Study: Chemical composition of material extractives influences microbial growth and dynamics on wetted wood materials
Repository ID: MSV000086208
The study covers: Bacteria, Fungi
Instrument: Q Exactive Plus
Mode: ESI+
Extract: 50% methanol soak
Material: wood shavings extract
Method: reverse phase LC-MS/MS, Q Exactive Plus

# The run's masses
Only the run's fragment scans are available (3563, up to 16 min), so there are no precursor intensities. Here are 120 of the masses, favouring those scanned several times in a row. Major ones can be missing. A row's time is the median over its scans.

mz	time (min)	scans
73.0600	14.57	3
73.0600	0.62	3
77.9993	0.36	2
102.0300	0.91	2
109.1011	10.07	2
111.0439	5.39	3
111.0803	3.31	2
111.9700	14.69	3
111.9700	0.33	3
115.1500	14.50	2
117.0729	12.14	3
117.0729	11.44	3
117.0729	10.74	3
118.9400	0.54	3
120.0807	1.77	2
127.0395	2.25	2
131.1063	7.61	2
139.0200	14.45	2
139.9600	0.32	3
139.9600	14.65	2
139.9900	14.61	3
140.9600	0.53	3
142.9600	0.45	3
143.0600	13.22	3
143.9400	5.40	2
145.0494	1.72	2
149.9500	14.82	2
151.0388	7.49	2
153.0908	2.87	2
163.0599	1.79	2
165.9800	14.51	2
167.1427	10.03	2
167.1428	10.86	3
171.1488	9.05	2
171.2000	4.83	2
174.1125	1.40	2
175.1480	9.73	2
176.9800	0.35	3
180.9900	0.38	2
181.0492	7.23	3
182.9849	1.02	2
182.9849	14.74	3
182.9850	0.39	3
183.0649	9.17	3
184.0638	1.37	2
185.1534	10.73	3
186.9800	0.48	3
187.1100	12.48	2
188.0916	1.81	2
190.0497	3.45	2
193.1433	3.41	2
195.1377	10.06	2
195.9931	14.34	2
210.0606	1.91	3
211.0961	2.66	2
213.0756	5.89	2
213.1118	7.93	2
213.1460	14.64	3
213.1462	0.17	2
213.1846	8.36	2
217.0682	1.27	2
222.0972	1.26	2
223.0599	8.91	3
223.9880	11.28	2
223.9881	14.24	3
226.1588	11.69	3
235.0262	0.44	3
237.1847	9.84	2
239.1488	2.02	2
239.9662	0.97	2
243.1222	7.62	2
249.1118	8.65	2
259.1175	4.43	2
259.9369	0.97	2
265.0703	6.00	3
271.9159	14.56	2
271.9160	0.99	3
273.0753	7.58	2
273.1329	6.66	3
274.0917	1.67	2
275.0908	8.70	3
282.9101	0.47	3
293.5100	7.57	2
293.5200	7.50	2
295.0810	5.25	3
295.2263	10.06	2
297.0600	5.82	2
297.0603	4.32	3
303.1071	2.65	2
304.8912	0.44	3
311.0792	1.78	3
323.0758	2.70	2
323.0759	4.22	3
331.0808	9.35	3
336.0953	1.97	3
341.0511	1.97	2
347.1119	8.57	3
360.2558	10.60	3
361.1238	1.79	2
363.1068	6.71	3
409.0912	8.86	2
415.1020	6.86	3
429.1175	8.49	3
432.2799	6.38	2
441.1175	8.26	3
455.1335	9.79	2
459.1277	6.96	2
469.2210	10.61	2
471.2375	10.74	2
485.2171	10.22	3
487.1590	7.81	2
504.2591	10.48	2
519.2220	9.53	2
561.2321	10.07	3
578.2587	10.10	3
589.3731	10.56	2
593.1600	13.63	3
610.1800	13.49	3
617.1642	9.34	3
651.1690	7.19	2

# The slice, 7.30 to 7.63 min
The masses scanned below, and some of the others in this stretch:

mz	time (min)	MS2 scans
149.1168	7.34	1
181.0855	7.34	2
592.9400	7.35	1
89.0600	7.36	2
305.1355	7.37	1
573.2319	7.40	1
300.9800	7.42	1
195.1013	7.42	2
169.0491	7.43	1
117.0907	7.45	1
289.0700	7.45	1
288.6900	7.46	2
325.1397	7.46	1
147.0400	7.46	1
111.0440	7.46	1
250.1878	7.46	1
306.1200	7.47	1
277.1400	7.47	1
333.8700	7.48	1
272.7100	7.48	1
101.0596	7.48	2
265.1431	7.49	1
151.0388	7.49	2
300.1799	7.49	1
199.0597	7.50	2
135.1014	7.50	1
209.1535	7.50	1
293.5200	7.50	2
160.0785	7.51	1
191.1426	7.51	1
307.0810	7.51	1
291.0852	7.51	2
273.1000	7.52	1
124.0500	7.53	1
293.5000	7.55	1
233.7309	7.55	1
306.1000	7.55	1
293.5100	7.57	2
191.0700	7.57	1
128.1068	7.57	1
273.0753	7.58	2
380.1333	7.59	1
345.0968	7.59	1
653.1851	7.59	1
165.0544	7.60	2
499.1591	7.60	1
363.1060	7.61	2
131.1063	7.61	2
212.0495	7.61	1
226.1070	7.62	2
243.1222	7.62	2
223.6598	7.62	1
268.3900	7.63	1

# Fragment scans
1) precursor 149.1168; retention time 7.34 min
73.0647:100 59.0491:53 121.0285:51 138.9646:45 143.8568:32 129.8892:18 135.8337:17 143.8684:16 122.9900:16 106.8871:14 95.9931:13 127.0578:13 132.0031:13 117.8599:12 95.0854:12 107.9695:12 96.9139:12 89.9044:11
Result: C7H17O3+; most likely C7H16O3 as [M+H]+. No structure assigned.

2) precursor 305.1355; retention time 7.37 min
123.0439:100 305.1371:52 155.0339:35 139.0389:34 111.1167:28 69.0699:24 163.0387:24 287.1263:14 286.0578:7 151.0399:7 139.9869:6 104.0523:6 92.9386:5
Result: Tentative composition C15H22NaO5+.
Peak assignments:
- 305.1371 C15H22NaO5+ (precursor)
- 287.1263 C15H20NaO4+ loss of H2O
- 163.0387 C9H7O3+
- 155.0339 C7H7O4+
- 139.0389 C7H7O3+
- 123.0439 C7H7O2+
- 111.1167 C8H15+
- 69.0699 C5H9+

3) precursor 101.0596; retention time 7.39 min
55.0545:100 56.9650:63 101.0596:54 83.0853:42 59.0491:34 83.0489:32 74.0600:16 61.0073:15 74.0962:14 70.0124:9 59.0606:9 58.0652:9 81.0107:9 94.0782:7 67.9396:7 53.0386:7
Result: Composition C5H9O2+; not identified further. May be an in-source fragment.
Peak assignments:
- 101.0596 C5H9O2+ (precursor)
- 83.0489 C5H7O+ loss of H2O
- 59.0491 C3H7O+ loss of C2H2O
- 55.0545 C4H7+ loss of CH2O2
- 53.0386 C4H5+ loss of CH4O2

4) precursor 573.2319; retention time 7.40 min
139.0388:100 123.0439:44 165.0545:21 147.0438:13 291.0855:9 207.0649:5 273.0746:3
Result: Tentative composition C30H37O11+.
Peak assignments:
- 291.0855 C15H15O6+
- 207.0649 C11H11O4+
- 165.0545 C9H9O3+
- 147.0438 C9H7O2+
- 139.0388 C7H7O3+
- 123.0439 C7H7O2+

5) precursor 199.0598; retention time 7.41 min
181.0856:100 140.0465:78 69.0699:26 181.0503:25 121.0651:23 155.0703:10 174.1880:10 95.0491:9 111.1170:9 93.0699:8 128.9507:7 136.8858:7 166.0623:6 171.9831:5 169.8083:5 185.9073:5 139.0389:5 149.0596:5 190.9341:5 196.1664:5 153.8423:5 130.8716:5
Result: Composition C9H11O5+; not identified further. Likely class: Benzene and substituted derivatives.
Peak assignments:
- 181.0503 C9H9O4+ loss of H2O
- 155.0703 C8H11O3+ loss of CO2
- 140.0465 C7H8O3+•
- 139.0389 C7H7O3+ loss of C2H4O2
- 121.0651 C8H9O+ loss of CH2O4
- 95.0491 C6H7O+
- 93.0699 C7H9+
- 69.0699 C5H9+

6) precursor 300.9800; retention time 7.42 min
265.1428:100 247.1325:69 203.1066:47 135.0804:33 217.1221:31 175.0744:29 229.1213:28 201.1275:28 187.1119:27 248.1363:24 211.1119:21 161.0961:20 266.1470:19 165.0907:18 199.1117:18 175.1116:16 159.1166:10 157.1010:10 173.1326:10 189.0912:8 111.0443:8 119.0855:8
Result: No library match. No formula scored well.

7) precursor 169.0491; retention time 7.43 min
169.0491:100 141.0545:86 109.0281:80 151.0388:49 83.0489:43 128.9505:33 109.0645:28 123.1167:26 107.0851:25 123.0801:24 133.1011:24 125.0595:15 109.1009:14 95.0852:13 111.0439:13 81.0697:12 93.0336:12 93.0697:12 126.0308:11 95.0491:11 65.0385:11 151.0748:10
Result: Composition C8H9O4+; not identified further.
Peak assignments:
- 169.0491 C8H9O4+ (precursor)
- 151.0388 C8H7O3+ loss of H2O
- 141.0545 C7H9O3+ loss of CO
- 126.0308 C6H6O3+•
- 125.0595 C7H9O2+ loss of CO2
- 111.0439 C6H7O2+ loss of C2H2O2
- 109.0281 C6H5O2+ loss of C2H4O2
- 95.0491 C6H7O+ loss of C2H2O3
- 93.0336 C6H5O+ loss of C2H4O3
- 83.0489 C5H7O+ loss of C3H2O3
- 81.0697 C6H9+ loss of C2O4
- 65.0385 C5H5+

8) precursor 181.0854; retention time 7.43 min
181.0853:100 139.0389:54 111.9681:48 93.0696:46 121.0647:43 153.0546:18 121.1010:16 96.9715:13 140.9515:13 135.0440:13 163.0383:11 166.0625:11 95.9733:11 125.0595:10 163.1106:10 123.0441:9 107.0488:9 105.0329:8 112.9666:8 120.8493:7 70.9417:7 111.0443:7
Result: C10H13O3+; most likely C10H12O3 as [M+H]+. No structure assigned.
Peak assignments:
- 181.0853 C10H13O3+ (precursor)
- 166.0625 C9H10O3+•
- 153.0546 C8H9O3+ loss of C2H4
- 139.0389 C7H7O3+ loss of C3H6
- 135.0440 C8H7O2+ loss of C2H6O
- 125.0595 C7H9O2+ loss of C3H4O
- 123.0441 C7H7O2+ loss of C3H6O
- 121.0647 C8H9O+ loss of C2H4O2
- 111.0443 C6H7O2+ loss of C4H6O
- 107.0488 C7H7O+ loss of C3H6O2
- 105.0329 C7H5O+ loss of C3H8O2
- 93.0696 C7H9+ loss of C3H4O3

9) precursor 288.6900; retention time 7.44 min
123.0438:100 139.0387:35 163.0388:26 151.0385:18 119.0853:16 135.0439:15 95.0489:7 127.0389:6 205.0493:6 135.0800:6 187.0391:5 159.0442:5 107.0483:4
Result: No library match. No formula scored well.

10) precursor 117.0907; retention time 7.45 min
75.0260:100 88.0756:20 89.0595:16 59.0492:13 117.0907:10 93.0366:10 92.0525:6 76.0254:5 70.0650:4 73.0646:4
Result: Composition C6H13O2+; not identified further. A better scan would help confirm this. Much of the strong signal is not assigned to this ion.

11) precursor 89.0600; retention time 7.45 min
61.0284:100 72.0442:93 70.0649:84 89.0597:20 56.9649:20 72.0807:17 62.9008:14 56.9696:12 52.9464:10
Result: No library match. No formula scored well. Losses from the precursor: C2H4 to 61.0284. Small ions: 61.0284 C2H5O2+.

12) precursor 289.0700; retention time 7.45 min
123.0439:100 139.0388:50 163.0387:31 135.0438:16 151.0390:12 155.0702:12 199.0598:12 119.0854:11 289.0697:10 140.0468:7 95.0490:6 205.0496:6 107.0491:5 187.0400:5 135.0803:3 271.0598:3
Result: C15H13O6+; most likely C15H12O6 as [M+H]+. No structure assigned.
Peak assignments:
- 289.0697 C15H13O6+ (precursor)
- 205.0496 C11H9O4+ loss of C4H4O2
- 163.0387 C9H7O3+
- 151.0390 C8H7O3+
- 139.0388 C7H7O3+
- 135.0438 C8H7O2+
- 123.0439 C7H7O2+
- 107.0491 C7H7O+
- 95.0490 C6H7O+
Candidates, with the chance of each:
- 5% O=C1Cc2c(O)cc(O)cc2OC1c1ccc(O)c(O)c1 as [M+H]+
- 5% Leucocyanidin, Oc1cc(O)c2c(c1)OC(c1ccc(O)c(O)c1)C(O)C2O as [M+H-H2O]+
- 90% none of these

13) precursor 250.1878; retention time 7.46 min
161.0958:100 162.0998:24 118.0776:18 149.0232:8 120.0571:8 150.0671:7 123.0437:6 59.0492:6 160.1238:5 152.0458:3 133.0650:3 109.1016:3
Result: C16H25O2+; most likely C16H24O2 as [M+H]+. No structure assigned. What was isolated is the M+1 isotope of that ion.

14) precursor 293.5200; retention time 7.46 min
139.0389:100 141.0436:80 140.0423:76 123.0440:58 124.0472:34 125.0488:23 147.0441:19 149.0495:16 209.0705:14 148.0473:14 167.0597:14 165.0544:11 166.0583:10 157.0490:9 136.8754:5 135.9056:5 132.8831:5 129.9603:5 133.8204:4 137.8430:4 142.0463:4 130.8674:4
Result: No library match. No formula scored well.

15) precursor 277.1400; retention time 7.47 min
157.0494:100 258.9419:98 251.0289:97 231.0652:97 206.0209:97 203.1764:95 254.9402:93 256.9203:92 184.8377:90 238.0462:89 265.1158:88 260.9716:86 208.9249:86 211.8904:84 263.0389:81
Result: Tentative composition C14H22NaO4+. This ion alone may not settle the call. Much of the strong signal is not assigned to this ion.

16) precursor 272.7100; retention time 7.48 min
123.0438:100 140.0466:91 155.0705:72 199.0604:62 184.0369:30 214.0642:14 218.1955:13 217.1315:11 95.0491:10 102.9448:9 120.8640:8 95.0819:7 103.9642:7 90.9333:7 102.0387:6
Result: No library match. No formula scored well.

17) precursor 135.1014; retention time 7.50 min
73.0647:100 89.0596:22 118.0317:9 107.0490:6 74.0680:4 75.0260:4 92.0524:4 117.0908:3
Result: Likely 2-(2-Ethoxyethoxy)ethanol, CCOCCOCCO (C6H14O3, [M+H]+). Likely class: Organooxygen compounds.
Peak assignments:
- 89.0596 C4H9O2+ loss of C2H6O
- 73.0647 C4H9O+ (piece *CCOCC)
Candidates for C6H14O3 [M+H]+, with the chance of each:
- 80% 2-(2-Ethoxyethoxy)ethanol, CCOCCOCCO
- 20% none of these

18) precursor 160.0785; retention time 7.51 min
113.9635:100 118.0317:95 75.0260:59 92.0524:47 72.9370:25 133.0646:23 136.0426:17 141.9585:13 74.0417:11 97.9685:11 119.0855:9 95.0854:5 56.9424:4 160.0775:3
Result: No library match. No formula scored well. Losses from the precursor: C3H6 to 118.0317.

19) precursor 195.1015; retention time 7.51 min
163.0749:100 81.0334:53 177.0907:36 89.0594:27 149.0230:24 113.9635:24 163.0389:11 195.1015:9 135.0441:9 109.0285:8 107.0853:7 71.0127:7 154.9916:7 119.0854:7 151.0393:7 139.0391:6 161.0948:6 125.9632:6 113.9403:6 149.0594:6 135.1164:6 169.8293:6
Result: Composition C11H15O3+; not identified further.
Peak assignments:
- 195.1015 C11H15O3+ (precursor)
- 177.0907 C11H13O2+ loss of H2O
- 163.0749 C10H11O2+ loss of CH4O
- 151.0393 C8H7O3+ loss of C3H8
- 149.0594 C9H9O2+ loss of C2H6O
- 139.0391 C7H7O3+ loss of C4H8
- 135.0441 C8H7O2+ loss of C3H8O
- 119.0854 C9H11+ loss of C2H4O3
- 109.0285 C6H5O2+ loss of C5H10O
- 107.0853 C8H11+ loss of C3H4O3
- 81.0334 C5H5O+
- 71.0127 C3H3O2+

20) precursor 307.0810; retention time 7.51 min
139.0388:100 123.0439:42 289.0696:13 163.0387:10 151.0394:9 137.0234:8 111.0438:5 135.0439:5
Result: Likely Epigallocatechin, Oc1cc(O)c2c(c1)OC(c1cc(O)c(O)c(O)c1)C(O)C2 (C15H14O7, [M+H]+). Likely class: Flavonoids.
Peak assignments:
- 289.0696 C15H13O6+ loss of H2O
- 163.0387 C9H7O3+
- 151.0394 C8H7O3+
- 139.0388 C7H7O3+
- 137.0234 C7H5O3+
- 135.0439 C8H7O2+
- 123.0439 C7H7O2+
- 111.0438 C6H7O2+
Candidates for C15H14O7 [M+H]+, with the chance of each:
- 81% Epigallocatechin, Oc1cc(O)c2c(c1)OC(c1cc(O)c(O)c(O)c1)C(O)C2
- 19% none of these

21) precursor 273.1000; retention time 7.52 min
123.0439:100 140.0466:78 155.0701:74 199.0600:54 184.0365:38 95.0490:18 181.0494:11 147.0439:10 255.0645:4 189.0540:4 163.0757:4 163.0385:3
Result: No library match. No formula scored well. Small ions: 155.0701 C8H11O3+, 123.0439 C7H7O2+, 95.0490 C6H7O+.

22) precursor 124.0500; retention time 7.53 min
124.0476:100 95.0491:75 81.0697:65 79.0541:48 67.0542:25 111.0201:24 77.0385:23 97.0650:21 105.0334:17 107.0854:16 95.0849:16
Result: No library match. No formula scored well. Small ions: 95.0491 C6H7O+, 79.0541 C6H7+, 77.0385 C6H5+, 67.0542 C5H7+.

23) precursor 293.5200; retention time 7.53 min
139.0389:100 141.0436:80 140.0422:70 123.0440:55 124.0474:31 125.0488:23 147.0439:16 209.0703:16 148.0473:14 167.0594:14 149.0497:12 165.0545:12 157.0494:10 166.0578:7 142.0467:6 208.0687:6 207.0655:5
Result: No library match. No formula scored well.

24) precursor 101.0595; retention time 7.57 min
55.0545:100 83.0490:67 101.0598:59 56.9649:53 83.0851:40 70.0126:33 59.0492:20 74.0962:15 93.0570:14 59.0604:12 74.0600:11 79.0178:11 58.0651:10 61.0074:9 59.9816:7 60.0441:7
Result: C5H9O2+; most likely C5H8O2 as [M+H]+. No structure assigned.

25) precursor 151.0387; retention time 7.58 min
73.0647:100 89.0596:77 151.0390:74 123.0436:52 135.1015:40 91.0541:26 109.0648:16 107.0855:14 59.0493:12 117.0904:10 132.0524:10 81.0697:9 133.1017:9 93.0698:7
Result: Composition C8H7O3+; not identified further. This ion alone may not settle the call.

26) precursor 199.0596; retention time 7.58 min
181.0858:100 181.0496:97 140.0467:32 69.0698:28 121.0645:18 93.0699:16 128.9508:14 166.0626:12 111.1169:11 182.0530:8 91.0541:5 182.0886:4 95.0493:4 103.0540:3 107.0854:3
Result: C9H11O5+; most likely C9H10O5 as [M+H]+. No structure assigned. Likely class: Benzene and substituted derivatives.
Peak assignments:
- 181.0496 C9H9O4+ loss of H2O
- 140.0467 C7H8O3+•
- 121.0645 C8H9O+ loss of CH2O4
- 93.0699 C7H9+
- 91.0541 C7H7+
- 69.0698 C5H9+

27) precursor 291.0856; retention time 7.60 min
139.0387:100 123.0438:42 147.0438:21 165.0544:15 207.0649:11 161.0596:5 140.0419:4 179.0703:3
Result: Level 2: epicatechin | C15H14O6 | [M+H]+ | Oc1cc(O)c2c(c1)OC(c1ccc(O)c(O)c1)C(O)C2 The spectrum does not separate it from 3`,4,4`,5,7-Pentahydroxyflavan (Oc1cc(O)c2c(c1)OC(c1ccc(O)c(O)c1)CC2O). Compound class: Phenylpropanoids and polyketides / Flavonoids.
Peak assignments:
- 207.0649 C11H11O4+ loss of C4H4O2
- 179.0703 C10H11O3+
- 165.0544 C9H9O3+
- 161.0596 C10H9O2+
- 147.0438 C9H7O2+
- 139.0387 C7H7O3+
- 123.0438 C7H7O2+

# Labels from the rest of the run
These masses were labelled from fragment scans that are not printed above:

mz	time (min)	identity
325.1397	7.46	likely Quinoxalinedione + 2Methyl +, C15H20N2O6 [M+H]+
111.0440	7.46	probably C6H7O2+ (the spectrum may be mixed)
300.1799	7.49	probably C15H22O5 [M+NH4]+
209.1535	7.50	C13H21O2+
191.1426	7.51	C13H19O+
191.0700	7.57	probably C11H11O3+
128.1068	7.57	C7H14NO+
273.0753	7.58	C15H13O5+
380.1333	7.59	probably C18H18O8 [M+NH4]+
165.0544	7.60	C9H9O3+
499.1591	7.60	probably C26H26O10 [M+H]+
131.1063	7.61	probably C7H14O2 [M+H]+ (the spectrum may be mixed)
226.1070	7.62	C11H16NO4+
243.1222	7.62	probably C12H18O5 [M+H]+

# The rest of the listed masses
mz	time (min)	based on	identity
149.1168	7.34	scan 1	probably C7H16O3 [M+H]+
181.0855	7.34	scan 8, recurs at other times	probably C10H12O3 [M+H]+ (perhaps background, or a peak's tail)
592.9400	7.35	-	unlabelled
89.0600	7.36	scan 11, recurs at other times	unlabelled (perhaps background, or a peak's tail)
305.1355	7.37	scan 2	tentatively C15H22NaO5+
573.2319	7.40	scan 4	tentatively C30H37O11+
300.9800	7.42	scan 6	unlabelled
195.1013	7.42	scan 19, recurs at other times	C11H15O3+ (perhaps background, or a peak's tail)
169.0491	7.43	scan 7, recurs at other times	C8H9O4+ (perhaps background, or a peak's tail)
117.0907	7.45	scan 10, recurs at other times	probably C6H13O2+ (the spectrum may be mixed) (perhaps background, or a peak's tail)
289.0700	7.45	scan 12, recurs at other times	probably C15H12O6 [M+H]+ (perhaps background, or a peak's tail)
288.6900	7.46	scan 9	unlabelled
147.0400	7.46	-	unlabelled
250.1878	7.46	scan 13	perhaps an isotope peak of C16H25O2+
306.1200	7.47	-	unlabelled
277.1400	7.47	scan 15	tentatively C14H22NaO4+ (the spectrum may be mixed)
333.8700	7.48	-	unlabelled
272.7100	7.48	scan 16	unlabelled
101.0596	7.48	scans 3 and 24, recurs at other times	probably C5H8O2 [M+H]+ (perhaps background, or a peak's tail)
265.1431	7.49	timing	probably [M+H-H2O]+ of the molecule that gives 300.1799 (C15H22O5)
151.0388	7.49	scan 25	probably C8H7O3+
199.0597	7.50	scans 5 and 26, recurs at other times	probably C9H10O5 [M+H]+ (perhaps background, or a peak's tail)
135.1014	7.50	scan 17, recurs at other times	likely 2-(2-Ethoxyethoxy)ethanol, C6H14O3 [M+H]+, usually a lab contaminant (perhaps background, or a peak's tail)
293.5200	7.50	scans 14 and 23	unlabelled
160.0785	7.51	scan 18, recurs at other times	unlabelled (perhaps background, or a peak's tail)
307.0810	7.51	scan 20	likely Epigallocatechin, C15H14O7 [M+H]+
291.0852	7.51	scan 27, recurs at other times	putatively epicatechin or an isomer, C15H14O6 [M+H]+ (perhaps background, or a peak's tail)
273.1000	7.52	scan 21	unlabelled
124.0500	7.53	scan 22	unlabelled
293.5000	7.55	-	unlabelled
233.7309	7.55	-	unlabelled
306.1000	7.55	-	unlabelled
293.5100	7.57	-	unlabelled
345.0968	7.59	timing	probably [M+H-H2O]+ of the molecule that gives 380.1333 (C18H18O8)
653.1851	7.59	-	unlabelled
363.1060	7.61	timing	probably [M+H]+ of the molecule that gives 380.1333 (C18H18O8)
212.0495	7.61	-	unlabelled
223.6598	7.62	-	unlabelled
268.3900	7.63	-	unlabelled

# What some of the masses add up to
- At 7.49 min, 2 masses probably come from one molecule, C15H22O5: 300.1799 [M+NH4]+ and 265.1431 [M+H-H2O]+.
- At 7.59 min, 3 masses probably come from one molecule, C18H18O8: 380.1333 [M+NH4]+, 363.1060 [M+H]+ and 345.0968 [M+H-H2O]+.